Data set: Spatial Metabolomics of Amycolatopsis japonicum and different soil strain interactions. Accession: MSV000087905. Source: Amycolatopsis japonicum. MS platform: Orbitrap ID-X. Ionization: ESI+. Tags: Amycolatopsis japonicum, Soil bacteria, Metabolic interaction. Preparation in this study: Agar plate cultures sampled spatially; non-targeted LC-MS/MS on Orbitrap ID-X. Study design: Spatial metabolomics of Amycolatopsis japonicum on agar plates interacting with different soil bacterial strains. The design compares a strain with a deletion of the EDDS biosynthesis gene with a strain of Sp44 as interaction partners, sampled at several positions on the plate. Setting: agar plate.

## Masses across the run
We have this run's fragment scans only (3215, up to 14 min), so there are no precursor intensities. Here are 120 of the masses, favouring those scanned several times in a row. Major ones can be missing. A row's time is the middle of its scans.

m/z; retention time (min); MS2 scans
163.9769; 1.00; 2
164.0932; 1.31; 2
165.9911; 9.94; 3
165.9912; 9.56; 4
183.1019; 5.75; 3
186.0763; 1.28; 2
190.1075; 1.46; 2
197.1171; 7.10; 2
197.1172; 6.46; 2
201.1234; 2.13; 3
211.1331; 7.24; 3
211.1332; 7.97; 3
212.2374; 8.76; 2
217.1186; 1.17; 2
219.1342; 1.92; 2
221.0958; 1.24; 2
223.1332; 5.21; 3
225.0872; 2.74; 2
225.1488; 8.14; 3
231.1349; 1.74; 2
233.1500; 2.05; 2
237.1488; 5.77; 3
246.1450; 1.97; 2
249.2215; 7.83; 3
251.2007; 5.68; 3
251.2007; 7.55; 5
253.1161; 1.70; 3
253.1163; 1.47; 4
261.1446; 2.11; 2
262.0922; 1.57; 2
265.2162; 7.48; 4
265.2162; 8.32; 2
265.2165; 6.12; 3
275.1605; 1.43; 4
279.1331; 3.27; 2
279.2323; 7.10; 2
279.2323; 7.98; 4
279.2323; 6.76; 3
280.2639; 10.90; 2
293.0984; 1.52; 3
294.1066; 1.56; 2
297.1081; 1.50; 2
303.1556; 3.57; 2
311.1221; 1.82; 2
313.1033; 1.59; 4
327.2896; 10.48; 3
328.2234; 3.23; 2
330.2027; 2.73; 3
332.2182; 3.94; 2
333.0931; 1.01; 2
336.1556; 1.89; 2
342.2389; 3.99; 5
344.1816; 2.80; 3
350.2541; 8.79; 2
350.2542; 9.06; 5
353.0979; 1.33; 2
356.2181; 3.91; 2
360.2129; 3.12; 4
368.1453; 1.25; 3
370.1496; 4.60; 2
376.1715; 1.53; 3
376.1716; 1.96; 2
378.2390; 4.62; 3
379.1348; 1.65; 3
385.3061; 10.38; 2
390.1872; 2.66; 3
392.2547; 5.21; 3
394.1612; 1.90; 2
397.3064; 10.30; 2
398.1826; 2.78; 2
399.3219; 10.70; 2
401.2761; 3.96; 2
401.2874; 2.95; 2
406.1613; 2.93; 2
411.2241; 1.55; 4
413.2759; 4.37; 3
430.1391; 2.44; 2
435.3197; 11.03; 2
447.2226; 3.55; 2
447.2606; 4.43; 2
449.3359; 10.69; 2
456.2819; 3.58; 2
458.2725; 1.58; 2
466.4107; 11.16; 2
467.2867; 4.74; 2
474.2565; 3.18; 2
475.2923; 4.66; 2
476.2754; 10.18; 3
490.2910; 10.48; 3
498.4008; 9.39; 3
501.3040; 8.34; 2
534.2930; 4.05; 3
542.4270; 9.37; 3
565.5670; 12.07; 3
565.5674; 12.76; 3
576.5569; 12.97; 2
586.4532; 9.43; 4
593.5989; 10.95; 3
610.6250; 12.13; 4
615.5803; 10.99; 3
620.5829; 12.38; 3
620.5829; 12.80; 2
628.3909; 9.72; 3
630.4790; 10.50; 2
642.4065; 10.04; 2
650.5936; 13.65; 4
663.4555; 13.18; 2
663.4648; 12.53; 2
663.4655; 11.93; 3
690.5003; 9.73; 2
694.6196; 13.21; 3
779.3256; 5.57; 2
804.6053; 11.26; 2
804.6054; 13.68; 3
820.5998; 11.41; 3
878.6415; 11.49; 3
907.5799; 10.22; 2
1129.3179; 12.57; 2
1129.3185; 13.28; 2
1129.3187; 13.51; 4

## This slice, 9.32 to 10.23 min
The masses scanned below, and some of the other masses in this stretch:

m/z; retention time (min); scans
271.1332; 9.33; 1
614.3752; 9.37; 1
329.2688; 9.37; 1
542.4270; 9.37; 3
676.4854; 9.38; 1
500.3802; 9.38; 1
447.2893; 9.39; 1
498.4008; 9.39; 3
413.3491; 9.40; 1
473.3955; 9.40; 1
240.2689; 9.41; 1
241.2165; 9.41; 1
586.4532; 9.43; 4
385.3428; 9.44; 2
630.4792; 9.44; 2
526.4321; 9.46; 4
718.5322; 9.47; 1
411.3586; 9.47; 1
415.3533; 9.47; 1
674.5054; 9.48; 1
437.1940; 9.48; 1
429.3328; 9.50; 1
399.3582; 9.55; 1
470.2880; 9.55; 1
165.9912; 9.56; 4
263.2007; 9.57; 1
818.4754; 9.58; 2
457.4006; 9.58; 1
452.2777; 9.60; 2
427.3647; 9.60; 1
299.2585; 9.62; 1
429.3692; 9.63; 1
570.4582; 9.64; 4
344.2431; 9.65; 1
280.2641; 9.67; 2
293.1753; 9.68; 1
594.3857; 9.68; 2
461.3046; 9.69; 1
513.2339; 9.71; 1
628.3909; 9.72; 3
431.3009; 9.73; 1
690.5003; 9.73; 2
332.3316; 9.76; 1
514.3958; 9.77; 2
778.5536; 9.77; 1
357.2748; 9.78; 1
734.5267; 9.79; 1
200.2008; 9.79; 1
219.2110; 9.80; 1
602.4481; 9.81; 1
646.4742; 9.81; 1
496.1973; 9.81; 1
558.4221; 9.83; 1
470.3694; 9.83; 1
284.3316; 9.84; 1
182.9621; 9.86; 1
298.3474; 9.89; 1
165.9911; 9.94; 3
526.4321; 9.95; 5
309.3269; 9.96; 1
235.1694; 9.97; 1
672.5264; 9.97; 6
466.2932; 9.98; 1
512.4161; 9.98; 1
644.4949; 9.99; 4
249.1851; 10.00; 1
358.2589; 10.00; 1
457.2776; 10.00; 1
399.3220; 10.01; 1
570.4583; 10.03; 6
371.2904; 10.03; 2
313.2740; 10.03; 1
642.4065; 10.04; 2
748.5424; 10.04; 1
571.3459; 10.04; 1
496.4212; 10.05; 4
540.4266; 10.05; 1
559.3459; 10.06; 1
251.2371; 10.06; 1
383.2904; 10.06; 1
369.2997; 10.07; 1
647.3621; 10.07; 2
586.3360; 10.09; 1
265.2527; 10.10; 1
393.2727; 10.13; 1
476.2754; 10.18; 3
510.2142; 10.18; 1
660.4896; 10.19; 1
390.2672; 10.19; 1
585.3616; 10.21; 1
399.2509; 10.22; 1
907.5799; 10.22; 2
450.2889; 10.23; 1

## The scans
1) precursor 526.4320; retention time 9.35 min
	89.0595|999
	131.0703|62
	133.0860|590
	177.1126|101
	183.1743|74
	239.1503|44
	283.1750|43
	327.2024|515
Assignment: C27H60NO8+; most likely C27H56O8 as [M+NH4]+. No structure assigned. (p = 0.98).
Chance of each structure for C27H56O8 [M+NH4]+: CCCCCCCCCCCCCOCCOCCOCCOCCOCCOCCOCCO 0.19 | CCCCCCCCCCCC(C)OCCOCCOCCOCCOCCOCCOCCO (in silico) 0.10 | other 0.71
Assigned peaks: 131.0703 C6H11O3+ | 183.1743 C12H23O+ | 283.1750 C12H27O7+ | 327.2024 C14H31O8+ (C13H29N lost)

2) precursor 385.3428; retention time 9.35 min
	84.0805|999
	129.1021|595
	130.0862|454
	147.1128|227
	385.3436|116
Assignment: Neutral formula C22H44N2O3 ([M+H]+); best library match Lys-C16:0, SMILES CCCCCCCCCCCCCCCC(=O)NC(CCCCN)C(=O)O. Ambiguous: CCCCCCCCCCCCCCCC(=O)NCCCCC(N)C(=O)O fits too. Belongs to Carboxylic acids and derivatives.
Assigned peaks: 84.0805 C5H10N+ | 129.1021 C6H13N2O+ | 130.0862 C6H12NO2+ | 147.1128 C6H15N2O2+ | 385.3436 C22H45N2O3+ precursor

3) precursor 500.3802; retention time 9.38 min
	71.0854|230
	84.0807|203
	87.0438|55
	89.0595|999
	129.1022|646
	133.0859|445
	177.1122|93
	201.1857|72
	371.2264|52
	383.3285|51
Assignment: The ion is C24H54NO9+. (p = 0.99). Class: Organooxygen compounds.
Assigned peaks: 71.0854 C5H11+ | 87.0438 C4H7O2+ | 89.0595 C4H9O2+ | 133.0859 C6H13O3+ | 177.1122 C8H17O4+ | 201.1857 C12H25O2+ | 371.2264 C16H35O9+ (C8H19N lost)

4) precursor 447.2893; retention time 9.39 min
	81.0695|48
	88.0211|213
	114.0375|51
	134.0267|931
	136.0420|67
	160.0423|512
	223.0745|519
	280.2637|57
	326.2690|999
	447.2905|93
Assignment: Tentative composition C22H43N2O5S+. (p = 0.64).
Assigned peaks: 81.0695 C6H9+ | 88.0211 C3H6NS+ | 114.0375 C5H8NS+ | 134.0267 C4H8NO2S+ | 136.0420 C4H10NO2S+ | 160.0423 C6H10NO2S+ | 280.2637 C18H34NO+ (C4H9NO4S lost) | 326.2690 C19H36NO3+ (C3H7NO2S lost) | 447.2905 C22H43N2O5S+ precursor

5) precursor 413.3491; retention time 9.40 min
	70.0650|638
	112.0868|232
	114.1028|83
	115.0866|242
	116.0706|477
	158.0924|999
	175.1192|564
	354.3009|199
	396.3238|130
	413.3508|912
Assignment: Neutral formula C22H44N4O3 ([M+H]+); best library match C16:0 N-Acyl Arginine, SMILES CCCCCCCCCCCCCCCC(=O)NC(CCCNC(=N)N)C(=O)O. Chain, branch and double-bond positions are not determined.
Assigned peaks: 70.0650 C4H8N+ | 112.0868 C5H10N3+ | 114.1028 C5H12N3+ | 115.0866 C5H11N2O+ | 116.0706 C5H10NO2+ | 158.0924 C6H12N3O2+ | 175.1192 C6H15N4O2+ | 354.3009 C21H40NO3+ (CH5N3 lost) | 413.3508 C22H45N4O3+ precursor

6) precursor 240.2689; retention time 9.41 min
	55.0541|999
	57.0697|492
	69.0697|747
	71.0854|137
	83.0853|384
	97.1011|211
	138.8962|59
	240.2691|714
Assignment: The ion is C16H34N+. (p = 1.00).
Assigned peaks: 55.0541 C4H7+ (C12H27N lost) | 57.0697 C4H9+ (C12H25N lost) | 69.0697 C5H9+ (C11H25N lost) | 71.0854 C5H11+ (C11H23N lost) | 83.0853 C6H11+ (C10H23N lost) | 97.1011 C7H13+ (C9H21N lost) | 240.2691 C16H34N+ precursor

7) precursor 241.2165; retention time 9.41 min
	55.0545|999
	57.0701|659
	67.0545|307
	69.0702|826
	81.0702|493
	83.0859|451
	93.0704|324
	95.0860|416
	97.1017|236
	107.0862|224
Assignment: The ion is C15H29O2+. (p = 0.99).
Assigned peaks: 55.0545 C4H7+ (C11H22O2 lost) | 57.0701 C4H9+ (C11H20O2 lost) | 67.0545 C5H7+ (C10H22O2 lost) | 69.0702 C5H9+ (C10H20O2 lost) | 81.0702 C6H9+ (C9H20O2 lost) | 83.0859 C6H11+ (C9H18O2 lost) | 93.0704 C7H9+ | 95.0860 C7H11+ (C8H18O2 lost) | 97.1017 C7H13+ (C8H16O2 lost) | 107.0862 C8H11+

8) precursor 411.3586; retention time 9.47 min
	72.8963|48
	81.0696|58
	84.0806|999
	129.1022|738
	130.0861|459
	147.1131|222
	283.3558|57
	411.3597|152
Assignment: C24H47N2O3+; most likely C24H46N2O3 as [M+H]+. No structure assigned. (p = 1.00). Class: Carboxylic acids and derivatives.
Assigned peaks: 81.0696 C6H9+ | 84.0806 C5H10N+ | 129.1022 C6H13N2O+ | 130.0861 C6H12NO2+ | 147.1131 C6H15N2O2+ | 411.3597 C24H47N2O3+ precursor

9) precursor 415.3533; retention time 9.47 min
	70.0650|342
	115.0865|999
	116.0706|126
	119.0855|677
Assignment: C23H47N2O4+; most likely C23H46N2O4 as [M+H]+. No structure assigned. (p = 1.00). Class: Carboxylic acids and derivatives.
Chance of each structure for C23H46N2O4 [M+H]+: 3-hydroxyoctadecanoyl ornithine, CCCCCCCCCCCCCCCC(O)CC(=O)NC(CCCN)C(=O)O 0.19 | other 0.81
Assigned peaks: 70.0650 C4H8N+ | 115.0865 C5H11N2O+ | 116.0706 C5H10NO2+ | 119.0855 C9H11+

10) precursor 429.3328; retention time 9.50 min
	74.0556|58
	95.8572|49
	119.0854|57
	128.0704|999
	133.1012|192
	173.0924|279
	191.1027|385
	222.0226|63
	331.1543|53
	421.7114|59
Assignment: The ion is C23H45N2O5+. (p = 0.91).
Assigned peaks: 119.0854 C9H11+ | 128.0704 C6H10NO2+ | 133.1012 C10H13+ | 173.0924 C7H13N2O3+ | 191.1027 C7H15N2O4+

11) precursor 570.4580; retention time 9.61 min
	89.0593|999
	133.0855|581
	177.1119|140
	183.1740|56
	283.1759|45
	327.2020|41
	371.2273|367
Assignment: C29H64NO9+; most likely C29H60O9 as [M+NH4]+. No structure assigned. (p = 0.95).
Chance of each structure for C29H60O9 [M+NH4]+: CCCCCCCCCCCC(C)OCCOCCOCCOCCOCCOCCOCCOCCO 0.26 | CCCCCCCCCCCCCOCCOCCOCCOCCOCCOCCOCCOCCO 0.14 | CCCCCCCCCCC(CC)OCCOCCOCCOCCOCCOCCOCCOCCO (in silico) 0.04 | CCCCCCC(CCCCCC)OCCOCCOCCOCCOCCOCCOCCOCCO (in silico) 0.03 | other 0.53
Assigned peaks: 89.0593 C4H9O2+ | 133.0855 C6H13O3+ | 177.1119 C8H17O4+ | 183.1740 C12H23O+ | 283.1759 C12H27O7+ | 327.2020 C14H31O8+ | 371.2273 C16H35O9+ (C13H29N lost)

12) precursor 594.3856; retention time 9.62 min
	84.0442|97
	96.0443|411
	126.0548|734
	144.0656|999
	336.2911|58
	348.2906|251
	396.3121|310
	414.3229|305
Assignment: C29H56NO11+; most likely C29H55NO11 as [M+H]+. No structure assigned. (p = 0.83).
Chance of each structure for C29H55NO11 [M+H]+: CCCCCCCCCCCCCCCCC(=O)NC1C(OC2OC(CO)C(O)C(O)C2O)OC(CO)C(O)C1O (in silico) 0.07 | CCCCCCCCCCCCCCCCC(=O)NC1C(O)OC(CO)C(OC2OC(CO)C(O)C(O)C2O)C1O (in silico) 0.06 | other 0.87
Assigned peaks: 84.0442 C4H6NO+ | 96.0443 C5H6NO+ | 126.0548 C6H8NO2+ | 144.0656 C6H10NO3+ | 396.3121 C23H42NO4+ (C6H14O7 lost)

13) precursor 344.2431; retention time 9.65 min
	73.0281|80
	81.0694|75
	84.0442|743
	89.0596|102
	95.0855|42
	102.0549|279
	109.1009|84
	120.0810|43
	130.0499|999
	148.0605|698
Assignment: C18H34NO5+; most likely C18H33NO5 as [M+H]+. No structure assigned. (p = 0.97).
Assigned peaks: 73.0281 C3H5O2+ | 81.0694 C6H9+ | 84.0442 C4H6NO+ | 95.0855 C7H11+ | 102.0549 C4H8NO2+ | 109.1009 C8H13+ | 120.0810 C8H10N+ | 130.0499 C5H8NO3+ | 148.0605 C5H10NO4+ (C13H24O lost)

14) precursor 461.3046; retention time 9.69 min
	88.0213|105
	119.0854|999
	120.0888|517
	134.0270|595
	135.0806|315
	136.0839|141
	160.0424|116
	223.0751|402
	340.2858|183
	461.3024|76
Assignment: Small ions: 135.0806 C9H11O+, 119.0854 C9H11+. Candidate ion formulas, none certain: C23H45N2O5S+ 0.25.

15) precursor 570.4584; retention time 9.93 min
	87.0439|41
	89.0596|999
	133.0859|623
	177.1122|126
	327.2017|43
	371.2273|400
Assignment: C29H64NO9+; most likely C29H60O9 as [M+NH4]+. No structure assigned. (p = 0.96). Class: Organooxygen compounds.
Chance of each structure for C29H60O9 [M+NH4]+: CCCCCCCCCCCC(C)OCCOCCOCCOCCOCCOCCOCCOCCO 0.26 | CCCCCCCCCCCCCOCCOCCOCCOCCOCCOCCOCCOCCO 0.14 | CCCCCCCCCCC(CC)OCCOCCOCCOCCOCCOCCOCCOCCO (in silico) 0.04 | CCCCCCC(CCCCCC)OCCOCCOCCOCCOCCOCCOCCOCCO (in silico) 0.03 | other 0.53
Assigned peaks: 87.0439 C4H7O2+ | 89.0596 C4H9O2+ | 133.0859 C6H13O3+ | 177.1122 C8H17O4+ | 327.2017 C14H31O8+ | 371.2273 C16H35O9+ (C13H29N lost)

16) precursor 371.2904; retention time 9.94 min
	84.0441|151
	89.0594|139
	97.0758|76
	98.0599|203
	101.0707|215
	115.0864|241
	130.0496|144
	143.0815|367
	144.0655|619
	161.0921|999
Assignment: C20H39N2O4+; most likely C20H38N2O4 as [M+H]+. No structure assigned. (p = 0.91).
Chance of each structure for C20H38N2O4 [M+H]+: CCCCCCCCCCCCCC(=O)NC(CCCC(N)=O)C(=O)O (in silico) 0.17 | other 0.83
Assigned peaks: 84.0441 C4H6NO+ | 97.0758 C5H9N2+ | 98.0599 C5H8NO+ | 101.0707 C4H9N2O+ | 115.0864 C5H11N2O+ | 130.0496 C5H8NO3+ | 143.0815 C6H11N2O2+ | 144.0655 C6H10NO3+ | 161.0921 C6H13N2O3+

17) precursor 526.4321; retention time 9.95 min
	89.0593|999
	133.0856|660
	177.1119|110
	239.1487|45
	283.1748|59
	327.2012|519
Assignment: C27H60NO8+; most likely C27H56O8 as [M+NH4]+. No structure assigned. (p = 0.99). Class: Organooxygen compounds.
Chance of each structure for C27H56O8 [M+NH4]+: CCCCCCCCCCCCCOCCOCCOCCOCCOCCOCCOCCO 0.19 | CCCCCCCCCCCC(C)OCCOCCOCCOCCOCCOCCOCCO (in silico) 0.10 | other 0.71
Assigned peaks: 239.1487 C10H23O6+ | 283.1748 C12H27O7+ | 327.2012 C14H31O8+ (C13H29N lost)

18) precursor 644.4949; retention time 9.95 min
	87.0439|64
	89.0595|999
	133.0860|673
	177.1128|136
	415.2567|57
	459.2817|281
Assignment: C32H70NO11+; most likely C32H66O11 as [M+NH4]+. No structure assigned. (p = 0.90). Class: Organooxygen compounds.
Chance of each structure for C32H66O11 [M+NH4]+: CCCCCCCCCCCCOCCOCCOCCOCCOCCOCCOCCOCCOCCOCCO 0.37 | CC(C)CC(C)CC(CC(C)C)OCCOCCOCCOCCOCCOCCOCCOCCOCCOCCO 0.06 | CCCCCCCCCCC(C)OCCOCCOCCOCCOCCOCCOCCOCCOCCOCCO (in silico) 0.04 | other 0.53
Assigned peaks: 87.0439 C4H7O2+ | 89.0595 C4H9O2+ | 133.0860 C6H13O3+ | 177.1128 C8H17O4+

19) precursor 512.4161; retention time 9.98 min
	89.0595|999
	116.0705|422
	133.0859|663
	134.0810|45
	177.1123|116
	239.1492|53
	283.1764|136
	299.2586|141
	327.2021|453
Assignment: The ion is C26H58NO8+. (p = 0.99).
Assigned peaks: 89.0595 C4H9O2+ | 133.0859 C6H13O3+ | 177.1123 C8H17O4+ | 239.1492 C10H23O6+ | 327.2021 C14H31O8+ (C12H27N lost)

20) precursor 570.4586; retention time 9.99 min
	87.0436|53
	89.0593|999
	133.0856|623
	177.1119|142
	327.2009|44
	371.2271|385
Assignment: C29H64NO9+; most likely C29H60O9 as [M+NH4]+. No structure assigned. (p = 0.96).
Chance of each structure for C29H60O9 [M+NH4]+: CCCCCCCCCCCC(C)OCCOCCOCCOCCOCCOCCOCCOCCO 0.26 | CCCCCCCCCCCCCOCCOCCOCCOCCOCCOCCOCCOCCO 0.14 | CCCCCCCCCCC(CC)OCCOCCOCCOCCOCCOCCOCCOCCO (in silico) 0.04 | CCCCCCC(CCCCCC)OCCOCCOCCOCCOCCOCCOCCOCCO (in silico) 0.03 | other 0.53
Assigned peaks: 87.0436 C4H7O2+ | 89.0593 C4H9O2+ | 133.0856 C6H13O3+ | 177.1119 C8H17O4+ | 327.2009 C14H31O8+ | 371.2271 C16H35O9+ (C13H29N lost)

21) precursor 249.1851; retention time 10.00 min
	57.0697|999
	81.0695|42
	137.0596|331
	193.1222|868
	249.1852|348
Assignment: The ion is C16H25O2+. (p = 1.00).
Assigned peaks: 57.0697 C4H9+ (C12H16O2 lost) | 81.0695 C6H9+ (C10H16O2 lost) | 137.0596 C8H9O2+ (C8H16 lost) | 193.1222 C12H17O2+ (C4H8 lost) | 249.1852 C16H25O2+ precursor

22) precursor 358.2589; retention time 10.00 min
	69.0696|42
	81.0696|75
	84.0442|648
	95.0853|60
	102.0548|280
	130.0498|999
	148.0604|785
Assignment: Level 2: C19H35NO5 | [M+H]+ | CCCCCCCCCCCCCC(=O)NC(CCC(=O)O)C(=O)O Chain, branch and double-bond positions are not determined.
Assigned peaks: 81.0696 C6H9+ | 84.0442 C4H6NO+ | 95.0853 C7H11+ | 102.0548 C4H8NO2+ | 130.0498 C5H8NO3+ | 148.0604 C5H10NO4+

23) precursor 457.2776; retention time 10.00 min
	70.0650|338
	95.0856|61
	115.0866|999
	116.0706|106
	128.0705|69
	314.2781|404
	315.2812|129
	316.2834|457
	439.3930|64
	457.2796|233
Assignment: Small ions: 128.0705 C6H10NO2+, 116.0706 C5H10NO2+, 115.0866 C5H11N2O+, 95.0856 C7H11+, 70.0650 C4H8N+. Candidate ion formulas, none certain: C20H37N6O6+ 0.18.

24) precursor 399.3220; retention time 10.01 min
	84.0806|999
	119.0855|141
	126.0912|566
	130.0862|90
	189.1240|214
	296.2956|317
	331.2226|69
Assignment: C22H43N2O4+; most likely C22H42N2O4 as [M+H]+. No structure assigned. (p = 0.97). Class: Carboxylic acids and derivatives.
Chance of each structure for C22H42N2O4 [M+H]+: CCCCCCCCCCCCCC(=O)NCCCCC(NC(C)=O)C(=O)O (in silico) 0.09 | CCCCCCCCCCCCCC(=O)NC(CCCCNC(C)=O)C(=O)O (in silico) 0.08 | other 0.83
Assigned peaks: 84.0806 C5H10N+ | 119.0855 C9H11+ | 126.0912 C7H12NO+ | 130.0862 C6H12NO2+ | 189.1240 C8H17N2O3+ | 296.2956 C19H38NO+ (C3H5NO3 lost)

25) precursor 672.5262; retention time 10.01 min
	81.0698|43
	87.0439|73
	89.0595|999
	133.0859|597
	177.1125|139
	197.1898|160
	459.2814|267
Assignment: C34H74NO11+; most likely C34H70O11 as [M+NH4]+. No structure assigned. (p = 0.91). Class: Organooxygen compounds.
Chance of each structure for C34H70O11 [M+NH4]+: CCCCCCCCCCCCCCOCCOCCOCCOCCOCCOCCOCCOCCOCCOCCO 0.28 | CCCCCCCCCCCCC(C)OCCOCCOCCOCCOCCOCCOCCOCCOCCOCCO (in silico) 0.05 | other 0.67
Assigned peaks: 81.0698 C6H9+ | 87.0439 C4H7O2+ | 89.0595 C4H9O2+ | 133.0859 C6H13O3+ | 177.1125 C8H17O4+ | 197.1898 C13H25O+ | 459.2814 C20H43O11+

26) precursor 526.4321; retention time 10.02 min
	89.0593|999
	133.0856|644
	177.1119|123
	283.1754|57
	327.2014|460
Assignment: C27H60NO8+; most likely C27H56O8 as [M+NH4]+. No structure assigned. (p = 0.99). Class: Organooxygen compounds.
Chance of each structure for C27H56O8 [M+NH4]+: CCCCCCCCCCCCCOCCOCCOCCOCCOCCOCCOCCO 0.19 | CCCCCCCCCCCC(C)OCCOCCOCCOCCOCCOCCOCCO (in silico) 0.10 | other 0.71
Assigned peaks: 283.1754 C12H27O7+ | 327.2014 C14H31O8+ (C13H29N lost)

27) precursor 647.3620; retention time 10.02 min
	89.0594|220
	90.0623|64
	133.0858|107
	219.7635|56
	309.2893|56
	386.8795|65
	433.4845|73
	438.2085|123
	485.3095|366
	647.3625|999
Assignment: Tentative composition C30H56NaO13+. (p = 0.56).
Chance of each structure for C30H56O13 [M+Na]+: CCCCCCCCCCCCCCCCCC(=O)OOCC1OC(OC2(CO)OC(CO)C(O)C2O)C(O)C(O)C1O 0.12 | other 0.88
Assigned peaks: 89.0594 C4H9O2+ | 133.0858 C6H13O3+ | 647.3625 C30H56NaO13+ precursor

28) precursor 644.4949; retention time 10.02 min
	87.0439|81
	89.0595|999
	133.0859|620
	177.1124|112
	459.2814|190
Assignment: C32H70NO11+; most likely C32H66O11 as [M+NH4]+. No structure assigned. (p = 0.90). Class: Organooxygen compounds.
Chance of each structure for C32H66O11 [M+NH4]+: CCCCCCCCCCCCOCCOCCOCCOCCOCCOCCOCCOCCOCCOCCO 0.37 | CC(C)CC(C)CC(CC(C)C)OCCOCCOCCOCCOCCOCCOCCOCCOCCOCCO 0.06 | CCCCCCCCCCC(C)OCCOCCOCCOCCOCCOCCOCCOCCOCCOCCO (in silico) 0.04 | other 0.53
Assigned peaks: 87.0439 C4H7O2+ | 89.0595 C4H9O2+ | 133.0859 C6H13O3+ | 177.1124 C8H17O4+ | 459.2814 C20H43O11+ (C12H27N lost)

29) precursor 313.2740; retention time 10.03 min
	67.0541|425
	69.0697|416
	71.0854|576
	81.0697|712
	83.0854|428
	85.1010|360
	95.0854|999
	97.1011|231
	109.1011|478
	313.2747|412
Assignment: The ion is C19H37O3+. (p = 1.00). Class: Glycerolipids.
Assigned peaks: 67.0541 C5H7+ | 69.0697 C5H9+ | 71.0854 C5H11+ | 81.0697 C6H9+ | 83.0854 C6H11+ | 85.1010 C6H13+ | 95.0854 C7H11+ | 97.1011 C7H13+ | 109.1011 C8H13+ | 313.2747 C19H37O3+ precursor

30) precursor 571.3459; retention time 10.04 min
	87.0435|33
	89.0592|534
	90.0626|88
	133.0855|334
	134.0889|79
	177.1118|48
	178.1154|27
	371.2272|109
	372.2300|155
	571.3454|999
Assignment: Small ions: 133.0855 C6H13O3+, 89.0592 C4H9O2+, 87.0435 C4H7O2+.

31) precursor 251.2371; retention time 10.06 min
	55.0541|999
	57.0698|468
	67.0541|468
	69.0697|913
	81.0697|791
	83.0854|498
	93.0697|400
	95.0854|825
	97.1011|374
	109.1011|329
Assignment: The ion is C17H31O+. (p = 1.00).
Assigned peaks: 55.0541 C4H7+ (C13H24O lost) | 57.0698 C4H9+ (C13H22O lost) | 67.0541 C5H7+ (C12H24O lost) | 69.0697 C5H9+ (C12H22O lost) | 81.0697 C6H9+ (C11H22O lost) | 83.0854 C6H11+ (C11H20O lost) | 93.0697 C7H9+ (C10H22O lost) | 95.0854 C7H11+ (C10H20O lost) | 97.1011 C7H13+ (C10H18O lost) | 109.1011 C8H13+ (C9H18O lost)

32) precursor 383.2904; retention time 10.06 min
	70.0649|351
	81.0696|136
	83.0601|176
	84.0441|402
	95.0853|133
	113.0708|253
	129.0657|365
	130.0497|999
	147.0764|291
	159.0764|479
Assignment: Likely the lipid FA 16:1 amide of glutamine (C21H38N2O4, [M+H]+). (p = 0.89).
Assigned peaks: 70.0649 C4H8N+ | 81.0696 C6H9+ | 83.0601 C4H7N2+ | 84.0441 C4H6NO+ | 95.0853 C7H11+ | 113.0708 C5H9N2O+ | 129.0657 C5H9N2O2+ | 130.0497 C5H8NO3+ | 147.0764 C5H11N2O3+ | 159.0764 C6H11N2O3+

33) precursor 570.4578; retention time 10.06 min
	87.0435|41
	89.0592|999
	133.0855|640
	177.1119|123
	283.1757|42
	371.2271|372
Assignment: C29H64NO9+; most likely C29H60O9 as [M+NH4]+. No structure assigned. (p = 0.96).
Chance of each structure for C29H60O9 [M+NH4]+: CCCCCCCCCCCC(C)OCCOCCOCCOCCOCCOCCOCCOCCO 0.26 | CCCCCCCCCCCCCOCCOCCOCCOCCOCCOCCOCCOCCO 0.14 | CCCCCCCCCCC(CC)OCCOCCOCCOCCOCCOCCOCCOCCO (in silico) 0.04 | CCCCCCC(CCCCCC)OCCOCCOCCOCCOCCOCCOCCOCCO (in silico) 0.03 | other 0.53
Assigned peaks: 87.0435 C4H7O2+ | 89.0592 C4H9O2+ | 133.0855 C6H13O3+ | 177.1119 C8H17O4+ | 283.1757 C12H27O7+ | 371.2271 C16H35O9+ (C13H29N lost)

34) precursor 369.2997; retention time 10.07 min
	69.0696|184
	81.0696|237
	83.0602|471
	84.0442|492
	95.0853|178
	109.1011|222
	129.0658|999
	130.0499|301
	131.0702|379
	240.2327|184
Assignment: Tentative composition C22H41O4+. The call may need more than this one scan. Much of the strong signal is not assigned to this ion.

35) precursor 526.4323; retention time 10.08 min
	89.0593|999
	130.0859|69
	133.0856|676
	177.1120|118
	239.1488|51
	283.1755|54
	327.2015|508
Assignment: C27H60NO8+; most likely C27H56O8 as [M+NH4]+. No structure assigned. (p = 0.99). Class: Organooxygen compounds.
Chance of each structure for C27H56O8 [M+NH4]+: CCCCCCCCCCCCCOCCOCCOCCOCCOCCOCCOCCO 0.19 | CCCCCCCCCCCC(C)OCCOCCOCCOCCOCCOCCOCCO (in silico) 0.10 | other 0.71
Assigned peaks: 239.1488 C10H23O6+ | 283.1755 C12H27O7+ | 327.2015 C14H31O8+ (C13H29N lost)

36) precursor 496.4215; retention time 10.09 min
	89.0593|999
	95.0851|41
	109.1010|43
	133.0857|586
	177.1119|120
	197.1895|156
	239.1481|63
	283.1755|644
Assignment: C26H58NO7+; most likely C26H54O7 as [M+NH4]+. No structure assigned. (p = 0.91). Class: Organooxygen compounds.
Assigned peaks: 95.0851 C7H11+ | 109.1010 C8H13+ | 197.1895 C13H25O+ | 239.1481 C10H23O6+ | 283.1755 C12H27O7+

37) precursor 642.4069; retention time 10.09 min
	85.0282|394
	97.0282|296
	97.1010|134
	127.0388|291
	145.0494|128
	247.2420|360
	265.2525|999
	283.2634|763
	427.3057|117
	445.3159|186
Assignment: C30H60NO13+; most likely C30H56O13 as [M+NH4]+. No structure assigned. (p = 0.99).
Assigned peaks: 85.0282 C4H5O2+ | 97.0282 C5H5O2+ | 97.1010 C7H13+ | 127.0388 C6H7O3+ | 145.0494 C6H9O4+ | 247.2420 C18H31+ | 265.2525 C18H33O+ | 283.2634 C18H35O2+ | 445.3159 C24H45O7+ (C6H15NO6 lost)

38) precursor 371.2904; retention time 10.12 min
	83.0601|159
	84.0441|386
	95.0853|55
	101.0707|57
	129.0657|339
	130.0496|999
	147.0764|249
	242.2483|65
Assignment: C20H39N2O4+; most likely C20H38N2O4 as [M+H]+. No structure assigned. (p = 0.99). Class: Carboxylic acids and derivatives.
Chance of each structure for C20H38N2O4 [M+H]+: 5-amino-5-oxo-2-(pentadecanoylamino)pentanoic acid, CCCCCCCCCCCCCCC(=O)NC(CCC(N)=O)C(=O)O (in silico) 0.09 | other 0.91
Assigned peaks: 83.0601 C4H7N2+ | 84.0441 C4H6NO+ | 95.0853 C7H11+ | 101.0707 C4H9N2O+ | 129.0657 C5H9N2O2+ | 130.0496 C5H8NO3+ | 147.0764 C5H11N2O3+ | 242.2483 C15H32NO+ (C5H7NO3 lost)

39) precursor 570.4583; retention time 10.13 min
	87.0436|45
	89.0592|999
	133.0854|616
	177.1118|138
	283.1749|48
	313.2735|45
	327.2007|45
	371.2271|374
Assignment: C29H64NO9+; most likely C29H60O9 as [M+NH4]+. No structure assigned. (p = 0.96). Class: Organooxygen compounds.
Chance of each structure for C29H60O9 [M+NH4]+: CCCCCCCCCCCC(C)OCCOCCOCCOCCOCCOCCOCCOCCO 0.26 | CCCCCCCCCCCCCOCCOCCOCCOCCOCCOCCOCCOCCO 0.14 | CCCCCCCCCCC(CC)OCCOCCOCCOCCOCCOCCOCCOCCO (in silico) 0.04 | CCCCCCC(CCCCCC)OCCOCCOCCOCCOCCOCCOCCOCCO (in silico) 0.03 | other 0.53
Assigned peaks: 87.0436 C4H7O2+ | 89.0592 C4H9O2+ | 133.0854 C6H13O3+ | 177.1118 C8H17O4+ | 283.1749 C12H27O7+ | 313.2735 C19H37O3+ | 327.2007 C14H31O8+ | 371.2271 C16H35O9+ (C13H29N lost)

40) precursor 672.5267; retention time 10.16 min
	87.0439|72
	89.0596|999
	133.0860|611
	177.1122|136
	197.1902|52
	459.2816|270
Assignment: C34H74NO11+; most likely C34H70O11 as [M+NH4]+. No structure assigned. (p = 0.93). Class: Organooxygen compounds.
Chance of each structure for C34H70O11 [M+NH4]+: CCCCCCCCCCCCCCOCCOCCOCCOCCOCCOCCOCCOCCOCCOCCO 0.28 | CCCCCCCCCCCCC(C)OCCOCCOCCOCCOCCOCCOCCOCCOCCOCCO (in silico) 0.05 | other 0.67
Assigned peaks: 87.0439 C4H7O2+ | 89.0596 C4H9O2+ | 133.0860 C6H13O3+ | 177.1122 C8H17O4+ | 197.1902 C13H25O+ | 459.2816 C20H43O11+

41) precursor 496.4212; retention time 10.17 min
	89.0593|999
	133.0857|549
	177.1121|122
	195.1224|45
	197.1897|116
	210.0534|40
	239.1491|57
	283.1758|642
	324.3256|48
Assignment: C26H58NO7+; most likely C26H54O7 as [M+NH4]+. No structure assigned. (p = 0.92). Class: Organooxygen compounds.
Assigned peaks: 195.1224 C8H19O5+ | 197.1897 C13H25O+ | 239.1491 C10H23O6+ | 283.1758 C12H27O7+

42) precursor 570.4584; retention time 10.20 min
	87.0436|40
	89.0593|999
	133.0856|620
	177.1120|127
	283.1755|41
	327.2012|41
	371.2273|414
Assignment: C29H64NO9+; most likely C29H60O9 as [M+NH4]+. No structure assigned. (p = 0.96). Class: Organooxygen compounds.
Chance of each structure for C29H60O9 [M+NH4]+: CCCCCCCCCCCC(C)OCCOCCOCCOCCOCCOCCOCCOCCO 0.26 | CCCCCCCCCCCCCOCCOCCOCCOCCOCCOCCOCCOCCO 0.14 | CCCCCCCCCCC(CC)OCCOCCOCCOCCOCCOCCOCCOCCO (in silico) 0.04 | CCCCCCC(CCCCCC)OCCOCCOCCOCCOCCOCCOCCOCCO (in silico) 0.03 | other 0.53
Assigned peaks: 87.0436 C4H7O2+ | 89.0593 C4H9O2+ | 133.0856 C6H13O3+ | 177.1120 C8H17O4+ | 283.1755 C12H27O7+ | 327.2012 C14H31O8+ | 371.2273 C16H35O9+ (C13H29N lost)

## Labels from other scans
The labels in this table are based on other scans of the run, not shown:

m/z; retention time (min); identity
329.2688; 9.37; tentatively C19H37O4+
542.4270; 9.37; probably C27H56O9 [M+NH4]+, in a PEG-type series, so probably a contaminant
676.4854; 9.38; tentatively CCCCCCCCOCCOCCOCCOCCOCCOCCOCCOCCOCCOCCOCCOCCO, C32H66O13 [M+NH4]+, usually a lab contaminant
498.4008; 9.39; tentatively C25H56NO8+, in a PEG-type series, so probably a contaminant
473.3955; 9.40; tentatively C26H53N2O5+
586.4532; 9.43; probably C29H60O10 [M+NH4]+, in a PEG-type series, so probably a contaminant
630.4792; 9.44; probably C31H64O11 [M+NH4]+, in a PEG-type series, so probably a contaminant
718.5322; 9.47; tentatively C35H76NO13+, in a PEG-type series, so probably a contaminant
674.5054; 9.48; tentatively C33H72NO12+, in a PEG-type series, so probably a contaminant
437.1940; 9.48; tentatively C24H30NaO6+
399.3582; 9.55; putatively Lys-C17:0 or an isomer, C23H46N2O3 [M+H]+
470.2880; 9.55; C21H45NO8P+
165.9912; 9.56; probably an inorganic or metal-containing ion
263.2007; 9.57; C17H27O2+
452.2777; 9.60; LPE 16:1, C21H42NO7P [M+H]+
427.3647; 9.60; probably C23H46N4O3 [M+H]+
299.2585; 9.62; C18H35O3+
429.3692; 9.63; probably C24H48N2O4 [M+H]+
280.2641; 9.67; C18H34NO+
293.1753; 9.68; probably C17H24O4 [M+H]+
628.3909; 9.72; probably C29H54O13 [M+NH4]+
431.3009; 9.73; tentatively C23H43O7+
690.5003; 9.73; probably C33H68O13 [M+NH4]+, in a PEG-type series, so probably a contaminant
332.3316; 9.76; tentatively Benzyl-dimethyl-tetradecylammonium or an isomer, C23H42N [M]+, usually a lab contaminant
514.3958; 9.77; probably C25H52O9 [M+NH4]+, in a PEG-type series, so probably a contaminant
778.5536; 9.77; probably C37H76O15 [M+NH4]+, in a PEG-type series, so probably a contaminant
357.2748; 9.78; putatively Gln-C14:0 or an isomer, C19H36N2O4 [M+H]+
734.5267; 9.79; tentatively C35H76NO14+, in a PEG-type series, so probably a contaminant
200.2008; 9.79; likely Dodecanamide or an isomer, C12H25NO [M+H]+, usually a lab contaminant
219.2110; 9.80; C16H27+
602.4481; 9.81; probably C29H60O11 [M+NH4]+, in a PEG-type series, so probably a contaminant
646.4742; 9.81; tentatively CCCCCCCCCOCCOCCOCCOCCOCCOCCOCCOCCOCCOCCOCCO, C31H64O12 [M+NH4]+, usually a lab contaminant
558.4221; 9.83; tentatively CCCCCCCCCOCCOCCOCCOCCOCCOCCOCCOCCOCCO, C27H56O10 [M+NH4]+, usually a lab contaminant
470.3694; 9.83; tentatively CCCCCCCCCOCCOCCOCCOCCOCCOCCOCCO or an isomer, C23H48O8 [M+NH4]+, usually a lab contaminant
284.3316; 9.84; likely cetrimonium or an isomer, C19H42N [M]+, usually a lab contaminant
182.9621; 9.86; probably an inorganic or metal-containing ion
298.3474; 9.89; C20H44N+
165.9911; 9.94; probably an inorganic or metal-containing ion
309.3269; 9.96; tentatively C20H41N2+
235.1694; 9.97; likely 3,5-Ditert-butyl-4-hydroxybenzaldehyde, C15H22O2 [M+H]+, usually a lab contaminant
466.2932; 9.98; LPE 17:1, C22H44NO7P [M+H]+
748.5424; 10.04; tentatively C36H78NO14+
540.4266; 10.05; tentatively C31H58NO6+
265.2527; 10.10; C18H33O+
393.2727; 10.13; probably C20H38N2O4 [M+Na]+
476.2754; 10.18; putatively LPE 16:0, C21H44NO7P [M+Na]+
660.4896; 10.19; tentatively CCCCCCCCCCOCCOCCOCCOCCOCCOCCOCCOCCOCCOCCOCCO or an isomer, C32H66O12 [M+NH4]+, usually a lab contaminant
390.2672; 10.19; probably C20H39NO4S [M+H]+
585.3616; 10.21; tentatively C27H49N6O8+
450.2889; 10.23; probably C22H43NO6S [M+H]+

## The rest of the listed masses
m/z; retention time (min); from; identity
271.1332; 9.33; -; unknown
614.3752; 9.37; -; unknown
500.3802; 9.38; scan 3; C24H54NO9+
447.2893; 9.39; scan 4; tentatively C22H43N2O5S+
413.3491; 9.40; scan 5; putatively C16:0 N-Acyl Arginine or an isomer, C22H44N4O3 [M+H]+
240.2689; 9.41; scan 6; C16H34N+
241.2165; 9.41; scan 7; C15H29O2+
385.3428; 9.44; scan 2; putatively Lys-C16:0 or an isomer, C22H44N2O3 [M+H]+
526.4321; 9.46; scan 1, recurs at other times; probably C27H56O8 [M+NH4]+ (perhaps background, or a peak's tail)
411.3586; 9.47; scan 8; probably C24H46N2O3 [M+H]+
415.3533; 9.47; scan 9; probably C23H46N2O4 [M+H]+
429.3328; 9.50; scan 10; C23H45N2O5+
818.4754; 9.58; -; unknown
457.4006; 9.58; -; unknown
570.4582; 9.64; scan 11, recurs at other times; probably C29H60O9 [M+NH4]+ (perhaps background, or a peak's tail)
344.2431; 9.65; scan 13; probably C18H33NO5 [M+H]+
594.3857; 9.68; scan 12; probably C29H55NO11 [M+H]+
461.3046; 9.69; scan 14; unknown
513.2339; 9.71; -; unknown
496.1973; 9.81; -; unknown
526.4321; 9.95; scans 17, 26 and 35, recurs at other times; probably C27H56O8 [M+NH4]+ (perhaps background, or a peak's tail)
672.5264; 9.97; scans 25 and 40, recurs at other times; probably C34H70O11 [M+NH4]+ (perhaps background, or a peak's tail)
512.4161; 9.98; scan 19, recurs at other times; C26H58NO8+ (perhaps background, or a peak's tail)
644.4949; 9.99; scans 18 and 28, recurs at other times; probably C32H66O11 [M+NH4]+ (perhaps background, or a peak's tail)
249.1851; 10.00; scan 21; C16H25O2+
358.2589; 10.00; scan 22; putatively CCCCCCCCCCCCCC(=O)NC(CCC(=O)O)C(=O)O or an isomer, C19H35NO5 [M+H]+
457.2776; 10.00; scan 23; unknown
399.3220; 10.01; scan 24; probably C22H42N2O4 [M+H]+
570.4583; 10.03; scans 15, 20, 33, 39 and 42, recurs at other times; probably C29H60O9 [M+NH4]+ (perhaps background, or a peak's tail)
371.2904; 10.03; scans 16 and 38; probably C20H38N2O4 [M+H]+
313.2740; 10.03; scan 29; C19H37O3+
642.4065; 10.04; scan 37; probably C30H56O13 [M+NH4]+
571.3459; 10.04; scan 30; unknown
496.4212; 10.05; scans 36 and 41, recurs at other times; probably C26H54O7 [M+NH4]+ (perhaps background, or a peak's tail)
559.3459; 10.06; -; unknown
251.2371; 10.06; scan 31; C17H31O+
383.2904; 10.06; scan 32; likely FA 16:1 amide of glutamine, C21H38N2O4 [M+H]+
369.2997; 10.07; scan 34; tentatively C22H41O4+ (the spectrum may be mixed)
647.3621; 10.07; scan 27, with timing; probably [M+Na]+ of the molecule that gives 642.4065 (C30H56O13)
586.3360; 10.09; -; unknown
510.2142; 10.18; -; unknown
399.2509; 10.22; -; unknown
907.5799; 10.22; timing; probably [2M+H]+ of the molecule that gives 476.2754 (putatively LPE 16:0)

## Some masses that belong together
- At 10.04 min, 2 masses probably come from one molecule, C30H56O13: 642.4065 [M+NH4]+ and 647.3621 [M+Na]+.
- At 10.18 min, 2 masses probably come from one molecule, putatively LPE 16:0 (C21H44NO7P): 476.2754 [M+Na]+ and 907.5799 [2M+H]+.